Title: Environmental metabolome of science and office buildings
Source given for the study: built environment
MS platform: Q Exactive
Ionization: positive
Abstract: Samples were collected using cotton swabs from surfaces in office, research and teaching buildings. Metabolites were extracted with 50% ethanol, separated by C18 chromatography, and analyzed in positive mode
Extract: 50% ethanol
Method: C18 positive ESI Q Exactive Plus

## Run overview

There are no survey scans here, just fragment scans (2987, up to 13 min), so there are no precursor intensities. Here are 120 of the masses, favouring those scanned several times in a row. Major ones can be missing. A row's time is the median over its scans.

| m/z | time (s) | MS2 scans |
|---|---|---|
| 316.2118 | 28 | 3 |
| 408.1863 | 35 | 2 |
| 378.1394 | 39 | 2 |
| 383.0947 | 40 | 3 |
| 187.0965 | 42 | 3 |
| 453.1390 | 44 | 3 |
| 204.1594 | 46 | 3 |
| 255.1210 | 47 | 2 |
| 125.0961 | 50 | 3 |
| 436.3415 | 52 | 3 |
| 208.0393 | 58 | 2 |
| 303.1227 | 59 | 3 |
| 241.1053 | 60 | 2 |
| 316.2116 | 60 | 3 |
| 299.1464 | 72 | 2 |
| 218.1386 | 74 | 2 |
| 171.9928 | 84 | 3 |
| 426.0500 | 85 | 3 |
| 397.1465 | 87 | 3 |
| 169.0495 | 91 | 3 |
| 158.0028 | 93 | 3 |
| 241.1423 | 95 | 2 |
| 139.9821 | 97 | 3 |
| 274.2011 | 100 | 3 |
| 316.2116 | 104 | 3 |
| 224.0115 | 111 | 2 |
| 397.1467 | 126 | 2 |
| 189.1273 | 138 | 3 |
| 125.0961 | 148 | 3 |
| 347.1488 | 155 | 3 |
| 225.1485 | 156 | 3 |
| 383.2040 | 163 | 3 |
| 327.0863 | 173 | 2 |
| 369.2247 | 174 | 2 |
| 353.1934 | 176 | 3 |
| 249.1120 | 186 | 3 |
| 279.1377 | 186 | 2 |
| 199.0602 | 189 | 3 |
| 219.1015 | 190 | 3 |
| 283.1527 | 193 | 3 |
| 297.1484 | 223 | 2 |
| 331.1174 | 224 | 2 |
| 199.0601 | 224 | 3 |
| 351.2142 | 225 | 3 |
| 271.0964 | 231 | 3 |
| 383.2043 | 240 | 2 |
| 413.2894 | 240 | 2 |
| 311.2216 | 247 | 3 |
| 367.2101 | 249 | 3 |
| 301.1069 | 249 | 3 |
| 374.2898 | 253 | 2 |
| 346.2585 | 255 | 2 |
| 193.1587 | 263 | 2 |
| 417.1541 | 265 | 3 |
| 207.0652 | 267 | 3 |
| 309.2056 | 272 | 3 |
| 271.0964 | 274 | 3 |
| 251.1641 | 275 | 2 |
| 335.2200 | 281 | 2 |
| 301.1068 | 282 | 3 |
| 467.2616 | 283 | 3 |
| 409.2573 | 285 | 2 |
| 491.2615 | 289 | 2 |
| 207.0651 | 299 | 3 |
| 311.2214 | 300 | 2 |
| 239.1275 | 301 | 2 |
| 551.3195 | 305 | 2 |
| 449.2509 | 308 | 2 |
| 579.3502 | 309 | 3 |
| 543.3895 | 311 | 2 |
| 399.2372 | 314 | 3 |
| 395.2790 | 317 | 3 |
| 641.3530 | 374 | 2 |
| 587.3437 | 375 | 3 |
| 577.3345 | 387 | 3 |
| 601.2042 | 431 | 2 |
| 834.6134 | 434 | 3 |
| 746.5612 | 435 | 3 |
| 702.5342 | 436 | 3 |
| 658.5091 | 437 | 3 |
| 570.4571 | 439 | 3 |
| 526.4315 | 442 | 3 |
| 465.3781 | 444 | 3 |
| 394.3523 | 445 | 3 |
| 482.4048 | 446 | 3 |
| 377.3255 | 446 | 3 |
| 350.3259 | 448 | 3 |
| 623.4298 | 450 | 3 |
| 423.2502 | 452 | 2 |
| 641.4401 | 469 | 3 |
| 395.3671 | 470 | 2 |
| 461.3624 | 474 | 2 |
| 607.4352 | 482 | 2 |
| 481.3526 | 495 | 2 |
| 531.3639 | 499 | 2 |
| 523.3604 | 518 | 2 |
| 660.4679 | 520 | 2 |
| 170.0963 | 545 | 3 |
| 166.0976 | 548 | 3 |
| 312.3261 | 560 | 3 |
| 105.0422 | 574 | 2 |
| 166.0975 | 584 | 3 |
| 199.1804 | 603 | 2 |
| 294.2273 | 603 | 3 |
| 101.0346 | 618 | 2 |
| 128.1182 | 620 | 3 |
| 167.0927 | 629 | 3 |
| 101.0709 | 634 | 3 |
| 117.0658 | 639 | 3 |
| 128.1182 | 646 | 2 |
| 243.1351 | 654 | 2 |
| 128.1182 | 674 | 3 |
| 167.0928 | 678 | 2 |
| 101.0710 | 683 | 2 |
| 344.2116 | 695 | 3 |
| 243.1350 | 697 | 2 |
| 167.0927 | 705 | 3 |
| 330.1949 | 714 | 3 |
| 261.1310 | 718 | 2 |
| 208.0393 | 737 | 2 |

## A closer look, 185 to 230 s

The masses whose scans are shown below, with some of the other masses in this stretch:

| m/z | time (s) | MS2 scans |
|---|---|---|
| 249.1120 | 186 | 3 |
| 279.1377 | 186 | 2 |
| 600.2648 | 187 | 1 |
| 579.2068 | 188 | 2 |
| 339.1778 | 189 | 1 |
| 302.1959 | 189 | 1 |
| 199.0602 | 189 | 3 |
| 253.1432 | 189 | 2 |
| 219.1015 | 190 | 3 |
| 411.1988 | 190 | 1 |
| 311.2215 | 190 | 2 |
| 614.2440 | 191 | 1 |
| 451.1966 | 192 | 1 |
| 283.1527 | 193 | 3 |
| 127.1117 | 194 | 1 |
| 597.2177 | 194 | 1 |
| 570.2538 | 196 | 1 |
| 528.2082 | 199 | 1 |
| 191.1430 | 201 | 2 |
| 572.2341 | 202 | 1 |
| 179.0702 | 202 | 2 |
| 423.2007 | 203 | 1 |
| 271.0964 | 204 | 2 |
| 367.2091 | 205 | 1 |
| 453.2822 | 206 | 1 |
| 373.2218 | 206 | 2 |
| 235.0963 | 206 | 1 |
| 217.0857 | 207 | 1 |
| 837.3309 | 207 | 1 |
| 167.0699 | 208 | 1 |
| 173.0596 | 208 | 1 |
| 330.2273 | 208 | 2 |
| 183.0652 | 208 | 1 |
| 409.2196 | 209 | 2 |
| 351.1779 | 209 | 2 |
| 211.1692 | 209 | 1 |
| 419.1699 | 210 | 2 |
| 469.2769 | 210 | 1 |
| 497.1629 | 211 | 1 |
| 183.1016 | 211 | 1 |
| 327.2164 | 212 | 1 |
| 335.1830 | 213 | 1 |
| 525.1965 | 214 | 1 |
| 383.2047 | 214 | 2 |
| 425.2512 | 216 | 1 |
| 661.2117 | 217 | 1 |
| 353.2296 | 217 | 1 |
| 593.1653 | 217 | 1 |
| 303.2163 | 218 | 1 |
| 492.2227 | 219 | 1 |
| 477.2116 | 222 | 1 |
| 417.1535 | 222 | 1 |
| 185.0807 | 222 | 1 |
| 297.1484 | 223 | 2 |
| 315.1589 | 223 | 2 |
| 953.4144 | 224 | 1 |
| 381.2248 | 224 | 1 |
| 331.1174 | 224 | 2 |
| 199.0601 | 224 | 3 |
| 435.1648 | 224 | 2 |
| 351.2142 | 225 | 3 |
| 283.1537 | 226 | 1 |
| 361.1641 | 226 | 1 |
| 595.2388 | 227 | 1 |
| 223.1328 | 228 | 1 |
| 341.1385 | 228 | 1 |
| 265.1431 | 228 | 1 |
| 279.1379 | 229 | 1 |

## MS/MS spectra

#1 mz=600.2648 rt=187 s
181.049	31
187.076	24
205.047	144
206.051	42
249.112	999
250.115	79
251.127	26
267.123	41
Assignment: [M+NH4]+ of C28H38O13; probably Lyoniresinol 9'-glucoside, COc1cc(C2c3c(cc(OC)c(O)c3OC)CC(CO)C2COC2OC(CO)C(O)C(O)C2O)cc(OC)c1O or a near isomer. Confidence 0.73. Likely class: Lignan glycosides.
Annotated peaks:
  249.112: C14H17O4+
  267.123: C14H19O5+
Ranked candidates for C28H38O13 [M+NH4]+:
  Lyoniresinol 9'-glucoside, COc1cc(C2c3c(cc(OC)c(O)c3OC)CC(CO)C2COC2OC(CO)C(O)C(O)C2O)cc(OC)c1O 36%
  5,5'-Dimethoxylariciresinol 4-O-glucoside, COc1cc(CC2COC(c3cc(OC)c(OC4OC(CO)C(O)C(O)C4O)c(OC)c3)C2CO)cc(OC)c1O 4%
  other 60%

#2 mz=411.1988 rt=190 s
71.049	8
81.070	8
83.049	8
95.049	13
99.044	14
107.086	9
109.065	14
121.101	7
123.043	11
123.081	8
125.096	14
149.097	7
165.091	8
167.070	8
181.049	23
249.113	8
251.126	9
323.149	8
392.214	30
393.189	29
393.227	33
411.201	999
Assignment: Ion formula probably C19H32NaO8+. Confidence 0.61.
Annotated peaks:
  71.049: C4H7O+
  81.070: C6H9+
  83.049: C5H7O+
  95.049: C6H7O+
  99.044: C5H7O2+
  107.086: C8H11+
  109.065: C7H9O+
  123.043: C7H7O2+
  123.081: C8H11O+
  149.097: C10H13O+
  165.091: C10H13O2+
  167.070: C9H11O3+
  181.049: C9H9O4+
  251.126: C12H20NaO4+ (C7H12O4 lost)
  323.149: C17H23O6+
  393.189: C19H30NaO7+ (H2O lost)
  411.201: C19H32NaO8+ (precursor)

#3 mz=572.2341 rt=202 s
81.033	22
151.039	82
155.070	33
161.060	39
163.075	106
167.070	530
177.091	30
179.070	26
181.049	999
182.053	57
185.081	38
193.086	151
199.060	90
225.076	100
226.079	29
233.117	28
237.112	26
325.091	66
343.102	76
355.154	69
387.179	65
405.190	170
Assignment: Ion C26H38NO13+, likely [M+NH4]+ of C26H34O13; structure open. Confidence 0.93.
Annotated peaks:
  151.039: C8H7O3+
  163.075: C10H11O2+
  167.070: C9H11O3+
  181.049: C9H9O4+
  193.086: C11H13O3+
  199.060: C9H11O5+
  225.076: C11H13O5+
  325.091: C15H17O8+
  343.102: C15H19O9+
  387.179: C22H27O6+ (C4H11NO7 lost)
  405.190: C22H29O7+ (C4H9NO6 lost)

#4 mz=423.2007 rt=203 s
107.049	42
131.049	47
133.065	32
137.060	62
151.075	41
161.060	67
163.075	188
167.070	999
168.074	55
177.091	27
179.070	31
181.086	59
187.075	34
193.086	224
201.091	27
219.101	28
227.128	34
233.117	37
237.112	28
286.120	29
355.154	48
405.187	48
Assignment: The ion is C22H31O8+. Confidence 1.00. Likely class: Dibenzylbutane lignans.
Annotated peaks:
  107.049: C7H7O+
  131.049: C9H7O+
  137.060: C8H9O2+
  151.075: C9H11O2+
  161.060: C10H9O2+
  163.075: C10H11O2+
  167.070: C9H11O3+
  181.086: C10H13O3+
  193.086: C11H13O3+
  355.154: C21H23O5+

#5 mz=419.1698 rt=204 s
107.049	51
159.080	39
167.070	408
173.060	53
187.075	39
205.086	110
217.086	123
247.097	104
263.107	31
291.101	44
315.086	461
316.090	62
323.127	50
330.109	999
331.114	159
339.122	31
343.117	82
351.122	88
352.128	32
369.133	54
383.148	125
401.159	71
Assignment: [M+H]+ of C22H26O8; probably syringaresinol, COc1cc(C2OCC3C(c4cc(OC)c(O)c(OC)c4)OCC23)cc(OC)c1O or a near isomer. Confidence 0.80.
Annotated peaks:
  107.049: C7H7O+
  167.070: C9H11O3+
  173.060: C11H9O2+
  205.086: C12H13O3+
  217.086: C13H13O3+
  247.097: C14H15O4+ (C8H12O4 lost)
  291.101: C19H15O3+
  315.086: C17H15O6+ (C5H12O2 lost)
  323.127: C20H19O4+
  330.109: C18H18O6+•
  343.117: C19H19O6+ (C3H8O2 lost)
  351.122: C21H19O5+
  369.133: C21H21O6+
  383.148: C22H23O6+ (2 H2O lost)
  401.159: C22H25O7+ (H2O lost)
Ranked candidates for C22H26O8 [M+H]+:
  syringaresinol, COc1cc(C2OCC3C(c4cc(OC)c(O)c(OC)c4)OCC23)cc(OC)c1O 43%
  other 57%

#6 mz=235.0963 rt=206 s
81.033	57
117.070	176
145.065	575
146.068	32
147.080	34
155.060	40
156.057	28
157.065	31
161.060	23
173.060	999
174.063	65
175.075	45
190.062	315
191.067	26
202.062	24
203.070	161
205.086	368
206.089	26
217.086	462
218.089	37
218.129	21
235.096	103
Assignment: The ion is C13H15O4+. Confidence 1.00.
Annotated peaks:
  81.033: C5H5O+ (C8H10O3 lost)
  117.070: C9H9+ (C4H6O4 lost)
  145.065: C10H9O+ (C3H6O3 lost)
  173.060: C11H9O2+ (C2H6O2 lost)
  175.075: C11H11O2+ (C2H4O2 lost)
  190.062: C11H10O3+•
  203.070: C12H11O3+ (CH4O lost)
  205.086: C12H13O3+ (CH2O lost)
  217.086: C13H13O3+ (H2O lost)
  235.096: C13H15O4+ (precursor)

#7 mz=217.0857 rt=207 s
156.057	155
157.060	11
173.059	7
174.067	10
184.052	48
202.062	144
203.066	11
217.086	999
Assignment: The ion is C13H13O3+. Confidence 1.00.
Annotated peaks:
  156.057: C11H8O+•
  173.059: C11H9O2+ (C2H4O lost)
  184.052: C12H8O2+•
  202.062: C12H10O3+•
  217.086: C13H13O3+ (precursor)

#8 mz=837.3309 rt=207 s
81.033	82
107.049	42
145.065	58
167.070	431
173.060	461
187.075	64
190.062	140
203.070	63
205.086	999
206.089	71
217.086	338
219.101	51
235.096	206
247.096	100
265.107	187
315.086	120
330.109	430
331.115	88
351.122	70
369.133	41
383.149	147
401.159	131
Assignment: Comes out with scan 5, and the two masses fit one molecule, C22H26O8, as [M+H]+ there and [2M+H]+ here. The ion is then C44H53O16+.
Annotated peaks:
  81.033: C5H5O+
  107.049: C7H7O+
  145.065: C10H9O+
  167.070: C9H11O3+
  173.060: C11H9O2+
  187.075: C12H11O2+
  190.062: C11H10O3+•
  203.070: C12H11O3+
  205.086: C12H13O3+
  217.086: C13H13O3+
  219.101: C13H15O3+
  235.096: C13H15O4+
  247.096: C14H15O4+
  265.107: C14H17O5+
  315.086: C17H15O6+
  330.109: C18H18O6+•
  351.122: C21H19O5+
  369.133: C21H21O6+
  383.149: C22H23O6+
  401.159: C22H25O7+

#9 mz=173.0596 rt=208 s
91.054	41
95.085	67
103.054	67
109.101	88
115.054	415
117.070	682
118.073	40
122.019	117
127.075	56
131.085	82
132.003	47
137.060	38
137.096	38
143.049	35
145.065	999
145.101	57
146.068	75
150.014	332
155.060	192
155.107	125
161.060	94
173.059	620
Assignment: The ion is C11H9O2+. May be an in-source fragment. Confidence 0.97.
Annotated peaks:
  91.054: C7H7+ (C4H2O2 lost)
  103.054: C8H7+ (C3H2O2 lost)
  115.054: C9H7+ (C2H2O2 lost)
  117.070: C9H9+ (C2O2 lost)
  145.065: C10H9O+ (CO lost)
  173.059: C11H9O2+ (precursor)

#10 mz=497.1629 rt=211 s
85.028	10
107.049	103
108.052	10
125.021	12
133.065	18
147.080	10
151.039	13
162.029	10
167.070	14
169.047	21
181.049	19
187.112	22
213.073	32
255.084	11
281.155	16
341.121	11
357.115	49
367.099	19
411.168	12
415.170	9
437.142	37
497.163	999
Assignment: Ion C21H30NaO12+, likely [M+Na]+ of C21H30O12; structure open. Confidence 0.97.
Annotated peaks:
  85.028: C4H5O2+
  107.049: C7H7O+
  125.021: C4H6NaO3+
  133.065: C9H9O+
  147.080: C10H11O+
  151.039: C8H7O3+
  167.070: C9H11O3+
  169.047: C6H10NaO4+
  181.049: C9H9O4+
  187.112: C13H15O+
  213.073: C8H14NaO5+
  255.084: C10H16NaO6+
  341.121: C14H22NaO8+ (C7H8O4 lost)
  357.115: C14H22NaO9+ (C7H8O3 lost)
  367.099: C15H20NaO9+ (C6H10O3 lost)
  437.142: C19H26NaO10+ (C2H4O2 lost)
  497.163: C21H30NaO12+ (precursor)

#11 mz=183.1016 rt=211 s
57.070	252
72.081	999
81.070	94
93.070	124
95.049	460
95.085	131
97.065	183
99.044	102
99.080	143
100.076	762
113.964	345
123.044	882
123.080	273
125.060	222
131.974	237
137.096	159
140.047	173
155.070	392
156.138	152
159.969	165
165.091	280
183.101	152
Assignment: The ion is C10H15O3+. Confidence 0.99.
Annotated peaks:
  57.070: C4H9+ (C6H6O3 lost)
  81.070: C6H9+ (C4H6O3 lost)
  93.070: C7H9+ (C3H6O3 lost)
  95.049: C6H7O+ (C4H8O2 lost)
  95.085: C7H11+ (C3H4O3 lost)
  97.065: C6H9O+ (C4H6O2 lost)
  99.044: C5H7O2+ (C5H8O lost)
  99.080: C6H11O+ (C4H4O2 lost)
  123.044: C7H7O2+ (C3H8O lost)
  123.080: C8H11O+ (C2H4O2 lost)
  125.060: C7H9O2+ (C3H6O lost)
  137.096: C9H13O+ (CH2O2 lost)
  140.047: C7H8O3+•
  155.070: C8H11O3+ (C2H4 lost)
  165.091: C10H13O2+ (H2O lost)
  183.101: C10H15O3+ (precursor)

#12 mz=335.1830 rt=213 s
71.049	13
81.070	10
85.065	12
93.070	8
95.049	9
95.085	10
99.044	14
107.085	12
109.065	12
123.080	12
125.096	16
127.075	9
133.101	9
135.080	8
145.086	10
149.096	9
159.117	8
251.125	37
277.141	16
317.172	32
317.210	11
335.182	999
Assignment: Ion formula probably C17H28NaO5+. This scan alone may not settle the call. Confidence 0.72.
Annotated peaks:
  71.049: C4H7O+
  81.070: C6H9+
  85.065: C5H9O+
  93.070: C7H9+
  95.049: C6H7O+
  95.085: C7H11+
  99.044: C5H7O2+
  107.085: C8H11+
  109.065: C7H9O+
  123.080: C8H11O+
  127.075: C7H11O2+
  133.101: C10H13+
  135.080: C9H11O+
  145.086: C7H13O3+ (C10H15NaO2 lost)
  149.096: C10H13O+ (C7H15NaO4 lost)
  159.117: C12H15+
  251.125: C12H20NaO4+ (C5H8O lost)
  277.141: C14H22NaO4+ (C3H6O lost)
  317.172: C17H26NaO4+ (H2O lost)
  335.182: C17H28NaO5+ (precursor)

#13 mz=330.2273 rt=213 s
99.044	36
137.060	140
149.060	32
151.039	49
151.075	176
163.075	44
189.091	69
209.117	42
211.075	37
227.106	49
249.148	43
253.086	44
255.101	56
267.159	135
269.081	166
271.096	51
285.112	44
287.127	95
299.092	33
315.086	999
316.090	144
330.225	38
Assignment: Ion C17H32NO5+, likely [M+NH4]+ of C17H28O5; structure open. Much of the strong signal is not assigned to this ion.

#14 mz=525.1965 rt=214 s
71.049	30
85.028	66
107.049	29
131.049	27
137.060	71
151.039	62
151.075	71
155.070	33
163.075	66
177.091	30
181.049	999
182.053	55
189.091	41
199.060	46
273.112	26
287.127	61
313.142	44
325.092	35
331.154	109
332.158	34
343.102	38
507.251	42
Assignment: Ion C25H33O12+, likely [M+H]+ of C25H32O12; structure open. Confidence 0.98.
Annotated peaks:
  85.028: C4H5O2+
  137.060: C8H9O2+
  151.039: C8H7O3+
  151.075: C9H11O2+
  163.075: C10H11O2+
  181.049: C9H9O4+
  189.091: C12H13O2+
  199.060: C9H11O5+
  287.127: C17H19O4+
  313.142: C19H21O4+
  331.154: C19H23O5+ (C6H10O7 lost)
Ranked candidates for C25H32O12 [M+H]+:
  COc1cc(C(=O)OCC2OC(Oc3cc(C)c(O)cc3C(C)CO)C(O)C(O)C2O)cc(OC)c1O (in silico) 13%
  COc1cc(CCCO)ccc1OC1OC(COC(=O)c2cc(OC)c(O)c(OC)c2)C(O)C(O)C1O (in silico) 7%
  other 80%

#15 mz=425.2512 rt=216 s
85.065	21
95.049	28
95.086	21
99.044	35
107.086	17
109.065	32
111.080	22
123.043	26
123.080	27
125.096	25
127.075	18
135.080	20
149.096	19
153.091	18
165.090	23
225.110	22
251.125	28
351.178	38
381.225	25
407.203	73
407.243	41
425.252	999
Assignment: Small ions: 149.096 C10H13O+, 135.080 C9H11O+, 127.075 C7H11O2+, 123.080 C8H11O+, 111.080 C7H11O+, 109.065 C7H9O+, 107.086 C8H11+, 99.044 C5H7O2+, 95.086 C7H11+, 95.049 C6H7O+, 85.065 C5H9O+. No formula scored well. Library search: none.

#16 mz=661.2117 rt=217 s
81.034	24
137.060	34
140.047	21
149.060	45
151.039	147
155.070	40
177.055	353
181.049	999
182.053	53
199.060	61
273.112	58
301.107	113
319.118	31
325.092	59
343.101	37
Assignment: The ion is C32H37O15+. Confidence 0.98.
Annotated peaks:
  149.060: C9H9O2+
  151.039: C8H7O3+
  177.055: C10H9O3+
  181.049: C9H9O4+
  199.060: C9H11O5+
  273.112: C16H17O4+
  301.107: C17H17O5+
  325.092: C15H17O8+

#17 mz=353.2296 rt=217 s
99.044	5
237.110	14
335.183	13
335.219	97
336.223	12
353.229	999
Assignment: Ion C18H34NaO5+, likely [M+Na]+ of C18H34O5; structure open. Confidence 0.99.
Annotated peaks:
  99.044: C5H7O2+
  237.110: C11H18NaO4+ (C7H16O lost)
  335.219: C18H32NaO4+ (H2O lost)
  353.229: C18H34NaO5+ (precursor)

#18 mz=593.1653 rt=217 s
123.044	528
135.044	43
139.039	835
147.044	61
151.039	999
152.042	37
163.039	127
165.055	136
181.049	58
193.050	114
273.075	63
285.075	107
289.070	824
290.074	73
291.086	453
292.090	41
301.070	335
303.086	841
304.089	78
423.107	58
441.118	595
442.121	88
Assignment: Ion C31H29O12+, likely [M+H]+ of C31H28O12; structure open. Confidence 0.98. Likely class: Flavonoids.
Annotated peaks:
  123.044: C7H7O2+
  135.044: C8H7O2+
  139.039: C7H7O3+
  147.044: C9H7O2+
  151.039: C8H7O3+
  163.039: C9H7O3+
  165.055: C9H9O3+
  181.049: C9H9O4+
  193.050: C10H9O4+
  273.075: C15H13O5+
  285.075: C16H13O5+
  289.070: C15H13O6+
  291.086: C15H15O6+
  301.070: C16H13O6+
  303.086: C16H15O6+
  423.107: C23H19O8+ (C8H10O4 lost)
  441.118: C23H21O9+ (C8H8O3 lost)
Ranked candidates for C31H28O12 [M+H]+:
  8,8'-Methylenebiscatechin, Oc1ccc(C2Oc3c(Cc4c(O)cc(O)c5c4OC(c4ccc(O)c(O)c4)C(O)C5)c(O)cc(O)c3CC2O)cc1O 10%
  Oc1ccc(C2Oc3cc(O)c(Cc4c(O)cc(O)c5c4OC(c4ccc(O)c(O)c4)C(O)C5)c(O)c3CC2O)cc1O 9%
  Oc1ccc(C2Oc3cc(O)c(Cc4c(O)cc5c(c4O)CC(O)C(c4ccc(O)c(O)c4)O5)c(O)c3CC2O)cc1O 8%
  other 73%

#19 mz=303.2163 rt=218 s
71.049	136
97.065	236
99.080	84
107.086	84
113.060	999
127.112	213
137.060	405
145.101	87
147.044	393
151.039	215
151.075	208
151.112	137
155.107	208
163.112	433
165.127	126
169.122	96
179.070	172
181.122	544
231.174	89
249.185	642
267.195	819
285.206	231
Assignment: Ion C16H31O5+, likely [M+H]+ of C16H30O5; structure open. Confidence 0.87.
Annotated peaks:
  71.049: C4H7O+
  97.065: C6H9O+
  99.080: C6H11O+
  107.086: C8H11+
  113.060: C6H9O2+ (C10H22O3 lost)
  127.112: C8H15O+ (C8H16O4 lost)
  137.060: C8H9O2+
  145.101: C11H13+
  151.075: C9H11O2+
  151.112: C10H15O+
  155.107: C9H15O2+ (C7H16O3 lost)
  163.112: C11H15O+
  165.127: C11H17O+
  169.122: C10H17O2+ (C6H14O3 lost)
  231.174: C16H23O+
  249.185: C16H25O2+ (3 H2O lost)
  267.195: C16H27O3+ (2 H2O lost)
  285.206: C16H29O4+ (H2O lost)

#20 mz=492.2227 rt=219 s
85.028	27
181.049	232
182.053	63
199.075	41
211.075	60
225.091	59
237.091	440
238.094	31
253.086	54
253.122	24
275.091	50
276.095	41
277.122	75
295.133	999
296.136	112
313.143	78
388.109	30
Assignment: Ion C25H34NO9+, likely [M+NH4]+ of C25H30O9; structure open. Confidence 1.00.
Annotated peaks:
  181.049: C9H9O4+
  199.075: C13H11O2+
  211.075: C14H11O2+
  225.091: C15H13O2+
  237.091: C16H13O2+
  253.086: C16H13O3+
  275.091: C15H15O5+
  295.133: C19H19O3+ (C6H15NO6 lost)
  313.143: C19H21O4+ (C6H13NO5 lost)

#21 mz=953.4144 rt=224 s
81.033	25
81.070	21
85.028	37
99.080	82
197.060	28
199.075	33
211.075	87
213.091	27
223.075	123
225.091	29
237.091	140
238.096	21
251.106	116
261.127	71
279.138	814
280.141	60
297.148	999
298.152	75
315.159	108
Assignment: Ion formula probably C50H65O18+. Confidence 0.88.
Annotated peaks:
  99.080: C6H11O+
  211.075: C14H11O2+
  223.075: C15H11O2+
  237.091: C16H13O2+
  251.106: C17H15O2+
  261.127: C19H17O+
  279.138: C19H19O2+
  297.148: C19H21O3+
  315.159: C19H23O4+
Ranked candidates for C25H32O9 [2M+H]+:
  OCC1OC(OC2CCc3ccc(O)c(c3)-c3cc(ccc3O)CCC(O)C2)C(O)C(O)C1O 24%
  other 76%

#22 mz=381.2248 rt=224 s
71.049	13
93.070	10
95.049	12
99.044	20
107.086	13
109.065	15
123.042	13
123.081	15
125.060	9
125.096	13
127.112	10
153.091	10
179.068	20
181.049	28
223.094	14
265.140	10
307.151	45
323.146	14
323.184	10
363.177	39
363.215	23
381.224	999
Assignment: Small ions: 127.112 C8H15O+, 125.060 C7H9O2+, 123.081 C8H11O+, 109.065 C7H9O+, 107.086 C8H11+, 99.044 C5H7O2+, 95.049 C6H7O+, 93.070 C7H9+, 71.049 C4H7O+. No formula scored well. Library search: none.

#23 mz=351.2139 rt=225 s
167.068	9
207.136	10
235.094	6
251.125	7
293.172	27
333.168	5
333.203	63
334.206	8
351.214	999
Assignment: Ion C18H32NaO5+, likely [M+Na]+ of C18H32O5; structure open. Confidence 0.98.
Annotated peaks:
  167.068: C7H12NaO3+ (C11H20O2 lost)
  207.136: C11H20NaO2+ (C7H12O3 lost)
  235.094: C11H16NaO4+ (C7H16O lost)
  251.125: C12H20NaO4+ (C6H12O lost)
  293.172: C15H26NaO4+ (C3H6O lost)
  333.203: C18H30NaO4+ (H2O lost)
  351.214: C18H32NaO5+ (precursor)

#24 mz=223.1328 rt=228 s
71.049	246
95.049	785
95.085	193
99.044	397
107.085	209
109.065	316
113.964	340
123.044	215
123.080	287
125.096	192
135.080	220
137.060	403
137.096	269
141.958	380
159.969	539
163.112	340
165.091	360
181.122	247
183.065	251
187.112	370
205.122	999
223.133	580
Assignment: The ion is C13H19O3+. Confidence 1.00.
Annotated peaks:
  71.049: C4H7O+ (C9H12O2 lost)
  95.049: C6H7O+ (C7H12O2 lost)
  95.085: C7H11+ (C6H8O3 lost)
  99.044: C5H7O2+ (C8H12O lost)
  107.085: C8H11+ (C5H8O3 lost)
  109.065: C7H9O+ (C6H10O2 lost)
  123.044: C7H7O2+ (C6H12O lost)
  123.080: C8H11O+ (C5H8O2 lost)
  135.080: C9H11O+ (C4H8O2 lost)
  137.060: C8H9O2+ (C5H10O lost)
  137.096: C9H13O+ (C4H6O2 lost)
  163.112: C11H15O+ (C2H4O2 lost)
  165.091: C10H13O2+ (C3H6O lost)
  181.122: C11H17O2+ (C2H2O lost)
  187.112: C13H15O+ (2 H2O lost)
  205.122: C13H17O2+ (H2O lost)
  223.133: C13H19O3+ (precursor)

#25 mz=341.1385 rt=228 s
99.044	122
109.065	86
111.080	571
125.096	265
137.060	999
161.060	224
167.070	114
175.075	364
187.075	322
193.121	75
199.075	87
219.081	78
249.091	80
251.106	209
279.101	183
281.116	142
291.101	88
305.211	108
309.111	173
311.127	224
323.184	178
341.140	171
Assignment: The ion is C20H21O5+. Confidence 0.98.
Annotated peaks:
  99.044: C5H7O2+
  109.065: C7H9O+
  111.080: C7H11O+
  137.060: C8H9O2+
  161.060: C10H9O2+ (C10H12O3 lost)
  167.070: C9H11O3+ (C11H10O2 lost)
  175.075: C11H11O2+ (C9H10O3 lost)
  187.075: C12H11O2+ (C8H10O3 lost)
  193.121: C12H17O2+ (C8H4O3 lost)
  199.075: C13H11O2+ (C7H10O3 lost)
  219.081: C16H11O+ (C4H10O4 lost)
  249.091: C17H13O2+ (C3H8O3 lost)
  251.106: C17H15O2+ (C3H6O3 lost)
  279.101: C18H15O3+ (C2H6O2 lost)
  281.116: C18H17O3+ (C2H4O2 lost)
  291.101: C19H15O3+
  309.111: C19H17O4+ (CH4O lost)
  311.127: C19H19O4+ (CH2O lost)
  341.140: C20H21O5+ (precursor)
Ranked candidates for C20H22O6 [M+H-H2O]+:
  Dehydrodiconiferyl alcohol, COc1cc(C2Oc3c(OC)cc(C=CCO)cc3C2CO)ccc1O 16%
  pinoresinol, COc1cc(C2OCC3C(c4ccc(O)c(OC)c4)OCC23)ccc1O 11%
  other 73%

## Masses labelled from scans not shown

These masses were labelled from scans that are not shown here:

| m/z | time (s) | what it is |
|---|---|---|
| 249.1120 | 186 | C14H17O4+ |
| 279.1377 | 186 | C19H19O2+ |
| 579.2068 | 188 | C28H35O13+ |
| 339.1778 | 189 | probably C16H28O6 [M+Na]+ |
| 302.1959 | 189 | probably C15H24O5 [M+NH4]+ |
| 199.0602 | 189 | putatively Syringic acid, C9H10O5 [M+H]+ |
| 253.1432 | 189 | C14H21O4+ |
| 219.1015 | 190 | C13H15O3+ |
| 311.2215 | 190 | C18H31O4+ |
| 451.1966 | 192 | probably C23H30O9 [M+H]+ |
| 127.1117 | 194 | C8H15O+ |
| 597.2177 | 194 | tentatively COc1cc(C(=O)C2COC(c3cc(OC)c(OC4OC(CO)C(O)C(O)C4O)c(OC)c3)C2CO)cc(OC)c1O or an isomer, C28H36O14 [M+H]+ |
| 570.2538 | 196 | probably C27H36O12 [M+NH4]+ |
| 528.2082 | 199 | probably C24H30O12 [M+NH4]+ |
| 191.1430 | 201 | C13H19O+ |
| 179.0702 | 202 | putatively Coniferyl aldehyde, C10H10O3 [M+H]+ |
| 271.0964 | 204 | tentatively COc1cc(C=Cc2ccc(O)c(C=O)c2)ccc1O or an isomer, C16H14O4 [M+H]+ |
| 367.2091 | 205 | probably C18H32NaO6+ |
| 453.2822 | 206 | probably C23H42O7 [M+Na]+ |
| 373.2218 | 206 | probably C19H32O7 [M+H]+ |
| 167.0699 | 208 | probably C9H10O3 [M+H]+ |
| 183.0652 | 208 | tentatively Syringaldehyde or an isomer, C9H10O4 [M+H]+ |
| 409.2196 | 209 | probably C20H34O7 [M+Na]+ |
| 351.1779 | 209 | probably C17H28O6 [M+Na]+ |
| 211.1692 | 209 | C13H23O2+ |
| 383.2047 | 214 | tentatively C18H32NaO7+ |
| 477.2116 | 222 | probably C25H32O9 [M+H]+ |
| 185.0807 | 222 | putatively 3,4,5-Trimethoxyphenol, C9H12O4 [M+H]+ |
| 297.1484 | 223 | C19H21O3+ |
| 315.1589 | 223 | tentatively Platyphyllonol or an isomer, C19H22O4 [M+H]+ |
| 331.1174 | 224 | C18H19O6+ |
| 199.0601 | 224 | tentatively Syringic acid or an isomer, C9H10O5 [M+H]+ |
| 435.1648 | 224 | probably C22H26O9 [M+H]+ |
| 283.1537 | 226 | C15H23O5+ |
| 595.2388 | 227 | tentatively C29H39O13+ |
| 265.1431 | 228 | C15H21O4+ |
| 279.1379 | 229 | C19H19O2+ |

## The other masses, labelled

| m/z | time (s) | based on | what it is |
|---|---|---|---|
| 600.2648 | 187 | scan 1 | likely Lyoniresinol 9'-glucoside or an isomer, C28H38O13 [M+NH4]+ |
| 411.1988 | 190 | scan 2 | tentatively C19H32NaO8+ |
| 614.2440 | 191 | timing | probably [M+NH4]+ of the molecule that gives 597.2177 (C28H36O14) |
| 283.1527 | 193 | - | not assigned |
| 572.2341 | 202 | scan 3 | probably C26H34O13 [M+NH4]+ |
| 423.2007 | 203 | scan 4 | C22H31O8+ |
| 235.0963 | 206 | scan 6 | C13H15O4+ |
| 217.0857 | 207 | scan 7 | C13H13O3+ |
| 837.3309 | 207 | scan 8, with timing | probably [2M+H]+ of the molecule that gives 419.1699 (likely syringaresinol or an isomer) |
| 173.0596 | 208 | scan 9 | probably C11H9O2+ |
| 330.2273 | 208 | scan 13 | probably C17H28O5 [M+NH4]+ (the spectrum may be mixed) |
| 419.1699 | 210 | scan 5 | likely syringaresinol or an isomer, C22H26O8 [M+H]+ |
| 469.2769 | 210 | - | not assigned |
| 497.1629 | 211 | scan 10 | probably C21H30O12 [M+Na]+ |
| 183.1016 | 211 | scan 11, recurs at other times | C10H15O3+ (perhaps background, or a peak's tail) |
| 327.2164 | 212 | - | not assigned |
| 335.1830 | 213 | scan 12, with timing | probably [M+Na]+ of the molecule that gives 330.2273 (C17H28O5) |
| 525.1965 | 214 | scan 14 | probably C25H32O12 [M+H]+ |
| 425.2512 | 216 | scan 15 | not assigned |
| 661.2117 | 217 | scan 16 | C32H37O15+ |
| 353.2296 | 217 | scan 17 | probably C18H34O5 [M+Na]+ |
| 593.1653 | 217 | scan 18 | probably C31H28O12 [M+H]+ |
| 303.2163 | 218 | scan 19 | probably C16H30O5 [M+H]+ |
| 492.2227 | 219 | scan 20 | probably C25H30O9 [M+NH4]+ |
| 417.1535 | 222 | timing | probably [M+H-H2O]+ of the molecule that gives 435.1648 (C22H26O9) |
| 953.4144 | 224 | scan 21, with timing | probably [2M+H]+ of the molecule that gives 477.2116 (C25H32O9) |
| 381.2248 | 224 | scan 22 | not assigned |
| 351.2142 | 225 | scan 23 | probably C18H32O5 [M+Na]+ |
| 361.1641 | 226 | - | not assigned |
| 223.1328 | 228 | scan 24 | C13H19O3+ |
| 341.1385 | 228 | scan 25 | C20H21O5+ |

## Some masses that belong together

- At 194 s, 2 masses probably come from one molecule, tentatively COc1cc(C(=O)C2COC(c3cc(OC)c(OC4OC(CO)C(O)C(O)C4O)c(OC)c3)C2CO)cc(OC)c1O or an isomer (C28H36O14): 597.2177 [M+H]+ and 614.2440 [M+NH4]+.
- At 208 s, 2 masses probably come from one molecule, C17H28O5: 330.2273 [M+NH4]+ and 335.1830 [M+Na]+.
- At 210 s, 2 masses probably come from one molecule, likely syringaresinol or an isomer (C22H26O8): 419.1699 [M+H]+ and 837.3309 [2M+H]+.
- At 222 s, 2 masses probably come from one molecule, C25H32O9: 477.2116 [M+H]+ and 953.4144 [2M+H]+.
- At 224 s, 2 masses probably come from one molecule, C22H26O9: 435.1648 [M+H]+ and 417.1535 [M+H-H2O]+.